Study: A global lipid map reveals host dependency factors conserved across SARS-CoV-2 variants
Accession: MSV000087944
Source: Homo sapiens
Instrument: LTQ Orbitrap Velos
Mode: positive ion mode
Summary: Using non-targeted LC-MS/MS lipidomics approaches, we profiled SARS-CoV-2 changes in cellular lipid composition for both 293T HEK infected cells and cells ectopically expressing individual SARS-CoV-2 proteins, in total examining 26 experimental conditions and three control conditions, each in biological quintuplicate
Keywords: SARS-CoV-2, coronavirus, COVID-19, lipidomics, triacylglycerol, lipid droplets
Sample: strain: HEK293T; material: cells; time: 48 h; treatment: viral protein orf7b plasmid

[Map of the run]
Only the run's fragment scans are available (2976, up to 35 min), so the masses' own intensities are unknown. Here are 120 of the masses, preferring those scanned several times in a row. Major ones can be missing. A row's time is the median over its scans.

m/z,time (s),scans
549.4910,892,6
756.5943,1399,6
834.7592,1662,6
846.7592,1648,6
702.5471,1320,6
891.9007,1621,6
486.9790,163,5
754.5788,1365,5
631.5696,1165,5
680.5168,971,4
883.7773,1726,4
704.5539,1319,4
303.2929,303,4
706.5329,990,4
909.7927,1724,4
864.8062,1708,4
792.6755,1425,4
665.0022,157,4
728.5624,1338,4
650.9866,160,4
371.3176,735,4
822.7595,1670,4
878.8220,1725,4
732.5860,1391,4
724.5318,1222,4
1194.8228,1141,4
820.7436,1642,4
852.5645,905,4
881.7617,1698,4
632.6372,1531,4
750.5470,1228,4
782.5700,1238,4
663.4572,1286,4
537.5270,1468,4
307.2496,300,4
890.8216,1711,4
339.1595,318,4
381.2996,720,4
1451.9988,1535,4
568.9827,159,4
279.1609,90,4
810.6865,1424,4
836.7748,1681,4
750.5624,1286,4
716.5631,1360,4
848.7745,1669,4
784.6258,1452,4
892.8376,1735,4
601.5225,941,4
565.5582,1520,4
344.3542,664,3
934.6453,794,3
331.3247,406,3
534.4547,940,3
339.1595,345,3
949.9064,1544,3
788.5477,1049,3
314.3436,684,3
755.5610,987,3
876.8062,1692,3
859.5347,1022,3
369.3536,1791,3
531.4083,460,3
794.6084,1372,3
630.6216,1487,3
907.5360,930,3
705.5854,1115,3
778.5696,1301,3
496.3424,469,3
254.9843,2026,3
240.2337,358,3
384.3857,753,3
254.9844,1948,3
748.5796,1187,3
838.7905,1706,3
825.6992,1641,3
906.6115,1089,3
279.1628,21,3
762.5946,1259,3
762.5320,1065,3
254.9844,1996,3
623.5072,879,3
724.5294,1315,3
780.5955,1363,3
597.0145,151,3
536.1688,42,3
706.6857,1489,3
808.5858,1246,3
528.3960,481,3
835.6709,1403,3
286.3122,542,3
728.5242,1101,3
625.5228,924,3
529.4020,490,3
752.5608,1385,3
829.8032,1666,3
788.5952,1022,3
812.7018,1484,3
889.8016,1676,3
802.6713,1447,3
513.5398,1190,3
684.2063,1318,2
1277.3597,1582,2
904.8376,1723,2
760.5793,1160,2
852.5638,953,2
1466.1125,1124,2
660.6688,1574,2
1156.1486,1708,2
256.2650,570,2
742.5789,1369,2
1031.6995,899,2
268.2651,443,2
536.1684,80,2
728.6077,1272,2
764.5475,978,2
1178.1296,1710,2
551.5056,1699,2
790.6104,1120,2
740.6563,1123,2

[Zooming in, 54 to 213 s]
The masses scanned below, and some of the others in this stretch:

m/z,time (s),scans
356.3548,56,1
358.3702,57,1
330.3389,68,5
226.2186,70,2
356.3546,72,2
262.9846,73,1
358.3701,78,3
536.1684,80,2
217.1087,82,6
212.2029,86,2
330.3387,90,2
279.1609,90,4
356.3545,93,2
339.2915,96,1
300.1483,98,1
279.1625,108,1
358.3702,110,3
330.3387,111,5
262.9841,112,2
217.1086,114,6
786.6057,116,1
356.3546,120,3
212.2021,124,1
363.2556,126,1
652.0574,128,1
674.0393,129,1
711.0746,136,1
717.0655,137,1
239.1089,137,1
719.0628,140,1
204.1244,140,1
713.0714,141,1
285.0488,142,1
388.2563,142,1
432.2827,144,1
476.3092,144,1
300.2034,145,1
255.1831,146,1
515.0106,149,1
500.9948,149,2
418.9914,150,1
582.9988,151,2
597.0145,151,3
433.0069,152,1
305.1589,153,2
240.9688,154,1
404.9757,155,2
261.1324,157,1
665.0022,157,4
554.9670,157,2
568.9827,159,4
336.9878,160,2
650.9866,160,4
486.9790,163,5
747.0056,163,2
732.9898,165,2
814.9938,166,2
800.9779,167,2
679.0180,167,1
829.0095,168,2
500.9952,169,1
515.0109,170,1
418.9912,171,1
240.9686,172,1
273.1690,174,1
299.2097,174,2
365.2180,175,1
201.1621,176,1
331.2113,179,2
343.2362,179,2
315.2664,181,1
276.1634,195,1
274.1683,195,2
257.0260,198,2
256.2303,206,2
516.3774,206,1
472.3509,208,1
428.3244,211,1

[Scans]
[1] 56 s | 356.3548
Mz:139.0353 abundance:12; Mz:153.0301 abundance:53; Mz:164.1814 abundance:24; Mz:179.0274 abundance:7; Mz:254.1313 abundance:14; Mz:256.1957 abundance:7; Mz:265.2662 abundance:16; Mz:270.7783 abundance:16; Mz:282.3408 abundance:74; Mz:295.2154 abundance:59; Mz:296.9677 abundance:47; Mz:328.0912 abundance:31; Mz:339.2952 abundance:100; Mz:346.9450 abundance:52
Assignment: Tentative composition C22H46NO2+. A better scan would help confirm this. Some main peaks are unassigned, so the spectrum may be mixed.

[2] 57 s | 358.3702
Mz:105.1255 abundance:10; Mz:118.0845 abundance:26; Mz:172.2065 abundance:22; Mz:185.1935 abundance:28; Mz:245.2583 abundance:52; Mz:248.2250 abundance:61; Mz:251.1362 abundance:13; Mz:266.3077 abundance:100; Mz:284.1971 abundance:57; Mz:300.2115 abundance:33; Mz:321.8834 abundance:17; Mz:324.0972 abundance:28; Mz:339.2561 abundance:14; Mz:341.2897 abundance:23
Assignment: Tentative composition C22H48NO2+. Some main peaks are unassigned, so the spectrum may be mixed.

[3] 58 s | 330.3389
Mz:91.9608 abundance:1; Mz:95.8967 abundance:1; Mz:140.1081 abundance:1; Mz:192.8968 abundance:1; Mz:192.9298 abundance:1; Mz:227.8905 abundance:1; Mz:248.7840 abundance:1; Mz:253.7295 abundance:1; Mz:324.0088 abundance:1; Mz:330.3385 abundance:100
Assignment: Tentative composition C20H44NO2+.

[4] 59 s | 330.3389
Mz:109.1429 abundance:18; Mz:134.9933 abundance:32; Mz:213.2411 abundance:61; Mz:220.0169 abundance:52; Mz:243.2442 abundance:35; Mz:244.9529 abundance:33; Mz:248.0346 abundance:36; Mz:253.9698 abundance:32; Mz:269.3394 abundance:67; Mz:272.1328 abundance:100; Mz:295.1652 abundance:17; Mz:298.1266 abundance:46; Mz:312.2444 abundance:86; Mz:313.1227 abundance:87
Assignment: Tentative composition C20H44NO2+. A better scan would help confirm this. Some main peaks are unassigned, so the spectrum may be mixed.

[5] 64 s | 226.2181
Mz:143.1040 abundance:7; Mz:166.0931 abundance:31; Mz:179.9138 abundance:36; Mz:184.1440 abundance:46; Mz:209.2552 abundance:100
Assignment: Tentative composition C14H28NO+. This ion alone may not settle the call. Some main peaks are unassigned, so the spectrum may be mixed.

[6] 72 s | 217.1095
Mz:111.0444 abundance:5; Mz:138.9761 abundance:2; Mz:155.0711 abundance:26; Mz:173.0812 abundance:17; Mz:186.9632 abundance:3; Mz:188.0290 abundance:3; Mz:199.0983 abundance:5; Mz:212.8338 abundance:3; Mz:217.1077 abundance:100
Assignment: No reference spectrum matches. Formula: undetermined. Neutral losses: H2O to 199.0983. Low-mass fragments fit 155.0711 C8H11O3+.

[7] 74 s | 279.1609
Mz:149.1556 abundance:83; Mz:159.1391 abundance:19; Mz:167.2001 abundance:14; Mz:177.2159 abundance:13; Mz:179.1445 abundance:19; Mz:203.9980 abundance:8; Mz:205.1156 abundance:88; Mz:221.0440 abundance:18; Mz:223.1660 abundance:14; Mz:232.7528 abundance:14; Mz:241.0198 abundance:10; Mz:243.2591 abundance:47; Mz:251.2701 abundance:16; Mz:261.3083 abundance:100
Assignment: Tentative composition C16H23O4+. A better scan would help confirm this. Some main peaks are unassigned, so the spectrum may be mixed.

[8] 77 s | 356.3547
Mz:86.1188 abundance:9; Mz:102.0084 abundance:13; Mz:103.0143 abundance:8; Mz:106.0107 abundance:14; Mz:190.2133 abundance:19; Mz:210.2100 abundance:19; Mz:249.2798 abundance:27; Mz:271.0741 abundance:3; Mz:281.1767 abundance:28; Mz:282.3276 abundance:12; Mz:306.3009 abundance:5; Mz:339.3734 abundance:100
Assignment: Tentative composition C22H46NO2+. A better scan would help confirm this. Some main peaks are unassigned, so the spectrum may be mixed.

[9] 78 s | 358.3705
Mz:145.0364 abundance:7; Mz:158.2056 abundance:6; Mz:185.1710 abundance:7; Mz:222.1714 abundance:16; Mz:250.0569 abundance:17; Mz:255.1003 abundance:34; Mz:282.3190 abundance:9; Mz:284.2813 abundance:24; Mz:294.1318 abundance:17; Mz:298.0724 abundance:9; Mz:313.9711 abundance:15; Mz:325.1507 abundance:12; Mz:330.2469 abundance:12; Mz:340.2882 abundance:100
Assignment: Tentative composition C22H48NO2+. A better scan would help confirm this. Some main peaks are unassigned, so the spectrum may be mixed.

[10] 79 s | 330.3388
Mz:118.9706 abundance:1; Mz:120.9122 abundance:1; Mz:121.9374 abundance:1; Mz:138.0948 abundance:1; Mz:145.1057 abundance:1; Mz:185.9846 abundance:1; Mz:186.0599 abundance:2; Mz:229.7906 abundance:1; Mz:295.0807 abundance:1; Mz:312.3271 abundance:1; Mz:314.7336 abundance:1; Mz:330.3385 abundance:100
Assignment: Tentative composition C20H44NO2+.

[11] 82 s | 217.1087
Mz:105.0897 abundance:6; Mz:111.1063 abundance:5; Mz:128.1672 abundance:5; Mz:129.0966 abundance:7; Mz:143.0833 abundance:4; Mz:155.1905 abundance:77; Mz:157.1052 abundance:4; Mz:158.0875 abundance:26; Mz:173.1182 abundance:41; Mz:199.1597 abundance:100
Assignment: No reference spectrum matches. Formula: undetermined. Neutral losses: CO2 to 173.1182. Low-mass fragments fit 173.1182 C9H17O3+.

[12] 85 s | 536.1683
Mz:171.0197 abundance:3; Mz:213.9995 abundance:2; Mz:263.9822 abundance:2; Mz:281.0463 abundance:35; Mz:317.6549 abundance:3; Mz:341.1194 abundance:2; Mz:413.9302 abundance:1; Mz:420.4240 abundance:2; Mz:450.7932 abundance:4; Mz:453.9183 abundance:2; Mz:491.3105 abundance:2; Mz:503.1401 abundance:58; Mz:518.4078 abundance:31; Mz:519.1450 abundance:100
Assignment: Likely siloxane background ion. A better scan would help confirm this. Confidence 0.93.

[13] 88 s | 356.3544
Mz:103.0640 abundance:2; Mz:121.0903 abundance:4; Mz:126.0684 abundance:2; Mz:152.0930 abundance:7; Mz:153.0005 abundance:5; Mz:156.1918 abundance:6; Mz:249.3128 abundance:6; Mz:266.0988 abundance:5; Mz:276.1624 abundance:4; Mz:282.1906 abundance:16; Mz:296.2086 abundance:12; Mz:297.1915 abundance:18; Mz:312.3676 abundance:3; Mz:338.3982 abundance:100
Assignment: Tentative composition C22H46NO2+. Some main peaks are unassigned, so the spectrum may be mixed.

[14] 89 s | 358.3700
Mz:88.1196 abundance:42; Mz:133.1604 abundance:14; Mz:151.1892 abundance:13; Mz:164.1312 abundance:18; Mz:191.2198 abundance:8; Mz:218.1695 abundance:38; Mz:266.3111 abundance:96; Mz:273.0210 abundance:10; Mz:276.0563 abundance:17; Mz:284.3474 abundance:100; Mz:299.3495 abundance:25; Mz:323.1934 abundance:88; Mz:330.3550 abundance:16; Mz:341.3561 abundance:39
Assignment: Tentative composition C22H48NO2+. Some main peaks are unassigned, so the spectrum may be mixed.

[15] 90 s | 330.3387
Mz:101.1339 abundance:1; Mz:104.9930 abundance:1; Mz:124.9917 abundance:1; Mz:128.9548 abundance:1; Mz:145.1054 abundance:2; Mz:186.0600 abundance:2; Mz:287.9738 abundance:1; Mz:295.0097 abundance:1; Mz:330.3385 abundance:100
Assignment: Tentative composition C20H44NO2+.

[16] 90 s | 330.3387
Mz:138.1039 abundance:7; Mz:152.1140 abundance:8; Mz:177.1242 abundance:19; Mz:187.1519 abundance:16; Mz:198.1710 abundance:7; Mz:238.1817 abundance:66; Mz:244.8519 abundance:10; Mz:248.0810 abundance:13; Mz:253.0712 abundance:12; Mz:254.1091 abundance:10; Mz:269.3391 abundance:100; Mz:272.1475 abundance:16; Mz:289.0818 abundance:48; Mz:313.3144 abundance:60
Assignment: Tentative composition C20H44NO2+. Some main peaks are unassigned, so the spectrum may be mixed.

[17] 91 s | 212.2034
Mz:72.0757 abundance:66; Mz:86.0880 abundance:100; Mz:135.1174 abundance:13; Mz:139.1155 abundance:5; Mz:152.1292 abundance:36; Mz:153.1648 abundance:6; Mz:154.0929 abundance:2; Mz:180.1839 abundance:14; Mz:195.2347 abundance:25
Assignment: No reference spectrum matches. Formula: undetermined. Low-mass fragments fit 153.1648 C11H21+.

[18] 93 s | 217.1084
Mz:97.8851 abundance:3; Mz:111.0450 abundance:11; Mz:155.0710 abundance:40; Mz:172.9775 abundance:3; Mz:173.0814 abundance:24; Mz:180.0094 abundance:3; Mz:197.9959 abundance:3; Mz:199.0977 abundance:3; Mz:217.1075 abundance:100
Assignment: Tentative composition C10H17O5+. The call may need more than this one scan. Confidence 0.74.
Peak assignments:
217.1075 = C10H17O5+ precursor
199.0977 = C10H15O4+
173.0814 = C8H13O4+
155.0710 = C8H11O3+
111.0450 = C6H7O2+
Chance of each structure:
bis(2-hydroxyethyl) hexanedioate, O=C(CCCCC(=O)OCCO)OCCO as [M+H-H2O]+ (0.09)
Lactone G (AA-DEG), O=C1CCCCC(=O)OCCOCCO1 as [M+H]+ (0.09)
6-[2-(2-hydroxyethoxy)ethoxy]-6-oxohexanoic acid, O=C(O)CCCCC(=O)OCCOCCO as [M+H-H2O]+ (0.06)
not listed (0.76)

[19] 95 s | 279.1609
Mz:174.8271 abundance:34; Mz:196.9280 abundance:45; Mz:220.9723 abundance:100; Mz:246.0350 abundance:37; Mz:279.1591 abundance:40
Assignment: Tentative composition C16H23O4+. A better scan would help confirm this.

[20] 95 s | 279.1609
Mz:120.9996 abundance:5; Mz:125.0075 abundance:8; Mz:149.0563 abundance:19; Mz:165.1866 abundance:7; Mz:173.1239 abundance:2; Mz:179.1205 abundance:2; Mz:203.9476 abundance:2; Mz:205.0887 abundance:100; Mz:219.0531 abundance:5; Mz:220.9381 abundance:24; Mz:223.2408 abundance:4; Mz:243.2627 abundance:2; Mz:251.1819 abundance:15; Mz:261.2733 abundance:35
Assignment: Tentative composition C16H23O4+. A better scan would help confirm this. Some main peaks are unassigned, so the spectrum may be mixed.

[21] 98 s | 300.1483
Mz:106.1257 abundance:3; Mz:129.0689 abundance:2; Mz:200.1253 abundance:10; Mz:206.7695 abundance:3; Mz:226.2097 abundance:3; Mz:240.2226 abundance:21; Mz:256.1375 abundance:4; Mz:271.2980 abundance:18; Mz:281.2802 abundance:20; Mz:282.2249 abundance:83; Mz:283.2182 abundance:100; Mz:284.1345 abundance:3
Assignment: Tentative composition C14H23ClN3O2+. A better scan would help confirm this. Some main peaks are unassigned, so the spectrum may be mixed.

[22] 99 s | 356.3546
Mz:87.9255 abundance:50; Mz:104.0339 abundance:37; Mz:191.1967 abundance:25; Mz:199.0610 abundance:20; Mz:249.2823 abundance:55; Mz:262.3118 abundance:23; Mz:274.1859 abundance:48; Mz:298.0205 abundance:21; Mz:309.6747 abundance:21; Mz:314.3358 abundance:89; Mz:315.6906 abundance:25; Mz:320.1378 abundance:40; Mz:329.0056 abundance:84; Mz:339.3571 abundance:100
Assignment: The ion is C22H46NO2+. A better scan would help confirm this. Some main peaks are unassigned, so the spectrum may be mixed.

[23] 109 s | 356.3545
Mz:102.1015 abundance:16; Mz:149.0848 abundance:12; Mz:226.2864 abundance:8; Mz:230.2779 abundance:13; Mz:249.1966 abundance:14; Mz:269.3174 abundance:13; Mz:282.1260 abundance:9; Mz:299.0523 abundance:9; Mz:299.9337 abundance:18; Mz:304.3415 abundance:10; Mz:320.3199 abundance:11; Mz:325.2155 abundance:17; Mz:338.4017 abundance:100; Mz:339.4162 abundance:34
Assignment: Tentative composition C22H46NO2+. Some main peaks are unassigned, so the spectrum may be mixed.

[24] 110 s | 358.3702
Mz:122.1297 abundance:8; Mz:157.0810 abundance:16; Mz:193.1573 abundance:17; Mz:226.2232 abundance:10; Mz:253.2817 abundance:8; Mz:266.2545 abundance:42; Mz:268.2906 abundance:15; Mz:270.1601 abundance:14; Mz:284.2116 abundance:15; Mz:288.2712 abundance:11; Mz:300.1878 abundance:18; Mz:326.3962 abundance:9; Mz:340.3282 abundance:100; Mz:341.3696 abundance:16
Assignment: Tentative composition C22H48NO2+. A better scan would help confirm this. Some main peaks are unassigned, so the spectrum may be mixed.

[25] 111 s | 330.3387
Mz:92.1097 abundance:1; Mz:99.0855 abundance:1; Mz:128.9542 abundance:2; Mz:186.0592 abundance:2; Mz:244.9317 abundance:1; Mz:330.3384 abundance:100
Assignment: Tentative composition C20H44NO2+.

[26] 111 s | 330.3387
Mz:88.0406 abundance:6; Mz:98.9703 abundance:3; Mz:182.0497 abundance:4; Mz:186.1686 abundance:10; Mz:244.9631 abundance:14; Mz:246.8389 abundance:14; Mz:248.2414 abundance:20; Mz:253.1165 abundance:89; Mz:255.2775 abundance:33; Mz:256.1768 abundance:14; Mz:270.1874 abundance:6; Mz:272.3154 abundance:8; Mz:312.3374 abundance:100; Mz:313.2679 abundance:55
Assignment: Tentative composition C20H44NO2+. Some main peaks are unassigned, so the spectrum may be mixed.

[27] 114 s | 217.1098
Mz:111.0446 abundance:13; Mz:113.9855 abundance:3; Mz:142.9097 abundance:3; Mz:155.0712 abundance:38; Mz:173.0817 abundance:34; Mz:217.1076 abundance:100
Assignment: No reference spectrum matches. Formula: undetermined. Low-mass fragments fit 173.0817 C8H13O4+, 155.0712 C8H11O3+.

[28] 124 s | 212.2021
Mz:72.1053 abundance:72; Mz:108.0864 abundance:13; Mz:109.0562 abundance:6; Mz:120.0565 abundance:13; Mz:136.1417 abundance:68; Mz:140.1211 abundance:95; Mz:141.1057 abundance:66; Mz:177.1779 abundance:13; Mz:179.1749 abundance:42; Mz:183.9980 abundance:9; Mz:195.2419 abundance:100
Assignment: Tentative composition C13H26NO+. Some main peaks are unassigned, so the spectrum may be mixed.

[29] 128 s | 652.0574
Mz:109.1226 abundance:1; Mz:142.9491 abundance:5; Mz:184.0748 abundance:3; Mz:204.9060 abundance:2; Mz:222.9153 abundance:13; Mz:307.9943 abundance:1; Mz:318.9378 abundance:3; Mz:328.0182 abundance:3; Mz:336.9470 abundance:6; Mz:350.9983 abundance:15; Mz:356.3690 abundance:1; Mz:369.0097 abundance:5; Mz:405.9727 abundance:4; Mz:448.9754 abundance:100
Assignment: Likely inorganic or metal-containing ion. Confidence 0.80.

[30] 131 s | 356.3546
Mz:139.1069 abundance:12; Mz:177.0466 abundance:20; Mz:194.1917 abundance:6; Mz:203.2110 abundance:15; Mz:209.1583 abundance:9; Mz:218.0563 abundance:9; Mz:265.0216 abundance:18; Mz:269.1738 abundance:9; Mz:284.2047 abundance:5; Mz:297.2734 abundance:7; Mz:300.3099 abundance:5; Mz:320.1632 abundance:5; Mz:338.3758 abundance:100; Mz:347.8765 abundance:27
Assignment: Tentative composition C22H46NO2+. Some main peaks are unassigned, so the spectrum may be mixed.

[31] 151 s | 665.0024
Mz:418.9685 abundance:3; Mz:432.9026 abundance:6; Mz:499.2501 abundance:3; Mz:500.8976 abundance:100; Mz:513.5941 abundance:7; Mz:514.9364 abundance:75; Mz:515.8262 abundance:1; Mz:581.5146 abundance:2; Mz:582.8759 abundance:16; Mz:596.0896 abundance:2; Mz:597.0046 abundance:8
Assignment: Likely inorganic or metal-containing ion. Confidence 0.65.

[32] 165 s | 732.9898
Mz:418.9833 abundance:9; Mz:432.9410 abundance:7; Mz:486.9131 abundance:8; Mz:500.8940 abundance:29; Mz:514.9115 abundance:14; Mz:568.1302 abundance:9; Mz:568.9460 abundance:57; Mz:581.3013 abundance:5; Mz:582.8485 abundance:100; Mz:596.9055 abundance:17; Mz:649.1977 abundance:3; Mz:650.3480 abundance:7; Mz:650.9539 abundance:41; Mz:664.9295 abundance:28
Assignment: Reads as salt cluster ion (C16H21O16F3Na9+). A better scan would help confirm this. Confidence 0.76.

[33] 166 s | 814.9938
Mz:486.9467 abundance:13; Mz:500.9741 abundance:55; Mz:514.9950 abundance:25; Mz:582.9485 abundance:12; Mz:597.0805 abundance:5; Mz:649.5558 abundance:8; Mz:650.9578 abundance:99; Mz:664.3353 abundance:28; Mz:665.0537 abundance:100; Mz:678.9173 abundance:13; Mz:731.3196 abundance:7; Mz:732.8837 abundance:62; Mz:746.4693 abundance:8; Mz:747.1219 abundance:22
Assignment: Reads as salt cluster ion (C18H24O18F3Na10+). A better scan would help confirm this. Confidence 0.77.

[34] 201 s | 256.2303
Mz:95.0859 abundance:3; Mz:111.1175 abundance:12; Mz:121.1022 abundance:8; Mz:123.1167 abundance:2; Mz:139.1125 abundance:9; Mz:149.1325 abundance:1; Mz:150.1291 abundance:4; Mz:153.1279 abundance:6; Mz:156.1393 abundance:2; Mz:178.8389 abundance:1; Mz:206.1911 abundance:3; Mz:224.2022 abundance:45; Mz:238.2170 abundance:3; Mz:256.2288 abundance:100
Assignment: Likely formula C15H29NO2 ([M+H]+, ion C15H30NO2+). Confidence 0.72.
Peak assignments:
256.2288 = C15H30NO2+ precursor
238.2170 = C15H28NO+
224.2022 = C14H26NO+
206.1911 = C14H24N+
156.1393 = C9H18NO+
153.1279 = C10H17O+
139.1125 = C9H15O+
123.1167 = C9H15+
121.1022 = C9H13+
111.1175 = C8H15+
95.0859 = C7H11+

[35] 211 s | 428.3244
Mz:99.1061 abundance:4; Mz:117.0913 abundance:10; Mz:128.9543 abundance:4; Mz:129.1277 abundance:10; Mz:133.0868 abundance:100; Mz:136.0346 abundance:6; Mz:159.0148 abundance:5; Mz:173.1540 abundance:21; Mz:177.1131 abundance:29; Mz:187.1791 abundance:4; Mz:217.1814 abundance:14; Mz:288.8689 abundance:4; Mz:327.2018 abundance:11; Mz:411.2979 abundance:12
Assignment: Likely formula C20H42O8 ([M+NH4]+, ion C20H46NO8+). Confidence 0.98. Class: Organooxygen compounds.
Peak assignments:
411.2979 = C20H43O8+
217.1814 = C12H25O3+
177.1131 = C8H17O4+
173.1540 = C10H21O2+
133.0868 = C6H13O3+
129.1277 = C8H17O+
117.0913 = C6H13O2+
Chance of each structure for C20H42O8 [M+NH4]+:
CCCCCCOCCOCCOCCOCCOCCOCCOCCO (0.51)
CCC(C)CCOCCOCCOCCOCCOCCOCCOCCO (0.10)
CC(C)(C)CCOCCOCCOCCOCCOCCOCCOCCO (0.06)
CCCC(C)COCCOCCOCCOCCOCCOCCOCCO (0.03)
not listed (0.30)

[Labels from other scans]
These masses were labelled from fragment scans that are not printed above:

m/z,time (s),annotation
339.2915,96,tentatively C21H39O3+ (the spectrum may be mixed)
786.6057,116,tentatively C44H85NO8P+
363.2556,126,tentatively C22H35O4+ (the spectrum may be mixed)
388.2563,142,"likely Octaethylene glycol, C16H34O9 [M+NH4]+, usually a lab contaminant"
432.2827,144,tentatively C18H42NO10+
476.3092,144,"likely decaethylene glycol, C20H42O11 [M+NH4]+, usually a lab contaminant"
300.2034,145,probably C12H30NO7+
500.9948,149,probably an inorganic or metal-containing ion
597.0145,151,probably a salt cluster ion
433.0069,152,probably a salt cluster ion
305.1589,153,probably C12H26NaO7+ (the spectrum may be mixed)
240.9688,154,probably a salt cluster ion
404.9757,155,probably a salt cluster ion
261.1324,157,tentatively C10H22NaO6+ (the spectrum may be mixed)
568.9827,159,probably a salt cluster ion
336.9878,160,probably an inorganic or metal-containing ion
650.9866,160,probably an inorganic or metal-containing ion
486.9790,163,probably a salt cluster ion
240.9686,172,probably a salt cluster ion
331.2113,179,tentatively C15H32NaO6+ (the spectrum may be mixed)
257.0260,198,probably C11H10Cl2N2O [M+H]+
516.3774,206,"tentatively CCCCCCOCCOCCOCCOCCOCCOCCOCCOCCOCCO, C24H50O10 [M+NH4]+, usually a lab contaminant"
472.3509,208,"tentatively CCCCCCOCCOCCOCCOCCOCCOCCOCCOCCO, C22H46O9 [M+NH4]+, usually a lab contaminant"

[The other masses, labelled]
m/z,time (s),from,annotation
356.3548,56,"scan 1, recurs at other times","tentatively C22H46NO2+ (the spectrum may be mixed) (perhaps background, or a peak's tail)"
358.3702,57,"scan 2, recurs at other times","tentatively C22H48NO2+ (the spectrum may be mixed) (perhaps background, or a peak's tail)"
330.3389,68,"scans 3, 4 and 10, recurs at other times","tentatively C20H44NO2+ (perhaps background, or a peak's tail)"
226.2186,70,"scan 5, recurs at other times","tentatively C14H28NO+ (the spectrum may be mixed) (perhaps background, or a peak's tail)"
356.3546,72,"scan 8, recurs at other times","tentatively C22H46NO2+ (the spectrum may be mixed) (perhaps background, or a peak's tail)"
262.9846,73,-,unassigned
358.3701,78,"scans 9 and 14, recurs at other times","tentatively C22H48NO2+ (the spectrum may be mixed) (perhaps background, or a peak's tail)"
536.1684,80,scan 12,probably a siloxane background ion
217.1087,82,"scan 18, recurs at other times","tentatively C10H17O5+ (perhaps background, or a peak's tail)"
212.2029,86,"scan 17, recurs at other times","unassigned (perhaps background, or a peak's tail)"
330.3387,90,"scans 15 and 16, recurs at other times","tentatively C20H44NO2+ (perhaps background, or a peak's tail)"
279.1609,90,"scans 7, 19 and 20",tentatively C16H23O4+ (the spectrum may be mixed)
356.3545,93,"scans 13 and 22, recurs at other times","tentatively C22H46NO2+ (the spectrum may be mixed) (perhaps background, or a peak's tail)"
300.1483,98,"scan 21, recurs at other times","tentatively C14H23ClN3O2+ (the spectrum may be mixed) (perhaps background, or a peak's tail)"
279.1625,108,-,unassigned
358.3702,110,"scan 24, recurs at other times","tentatively C22H48NO2+ (the spectrum may be mixed) (perhaps background, or a peak's tail)"
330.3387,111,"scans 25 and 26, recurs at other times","tentatively C20H44NO2+ (perhaps background, or a peak's tail)"
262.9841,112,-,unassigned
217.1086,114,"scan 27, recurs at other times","unassigned (perhaps background, or a peak's tail)"
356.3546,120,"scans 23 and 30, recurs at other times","tentatively C22H46NO2+ (the spectrum may be mixed) (perhaps background, or a peak's tail)"
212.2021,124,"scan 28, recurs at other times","tentatively C13H26NO+ (the spectrum may be mixed) (perhaps background, or a peak's tail)"
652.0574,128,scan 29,probably an inorganic or metal-containing ion
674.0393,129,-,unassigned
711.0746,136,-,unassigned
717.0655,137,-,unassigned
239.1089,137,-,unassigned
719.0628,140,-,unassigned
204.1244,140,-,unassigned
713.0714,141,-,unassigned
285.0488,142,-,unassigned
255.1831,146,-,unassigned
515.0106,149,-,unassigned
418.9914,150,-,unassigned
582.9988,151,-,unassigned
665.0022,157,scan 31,probably an inorganic or metal-containing ion
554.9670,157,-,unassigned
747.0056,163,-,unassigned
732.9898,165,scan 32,probably a salt cluster ion
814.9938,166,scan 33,probably a salt cluster ion
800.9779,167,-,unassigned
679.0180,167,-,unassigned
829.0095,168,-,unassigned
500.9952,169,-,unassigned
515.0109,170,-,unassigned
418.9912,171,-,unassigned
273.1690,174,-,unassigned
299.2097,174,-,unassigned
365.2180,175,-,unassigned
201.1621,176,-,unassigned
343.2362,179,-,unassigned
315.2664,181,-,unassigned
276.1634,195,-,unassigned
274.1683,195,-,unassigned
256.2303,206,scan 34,probably C15H29NO2 [M+H]+
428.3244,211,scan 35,probably C20H42O8 [M+NH4]+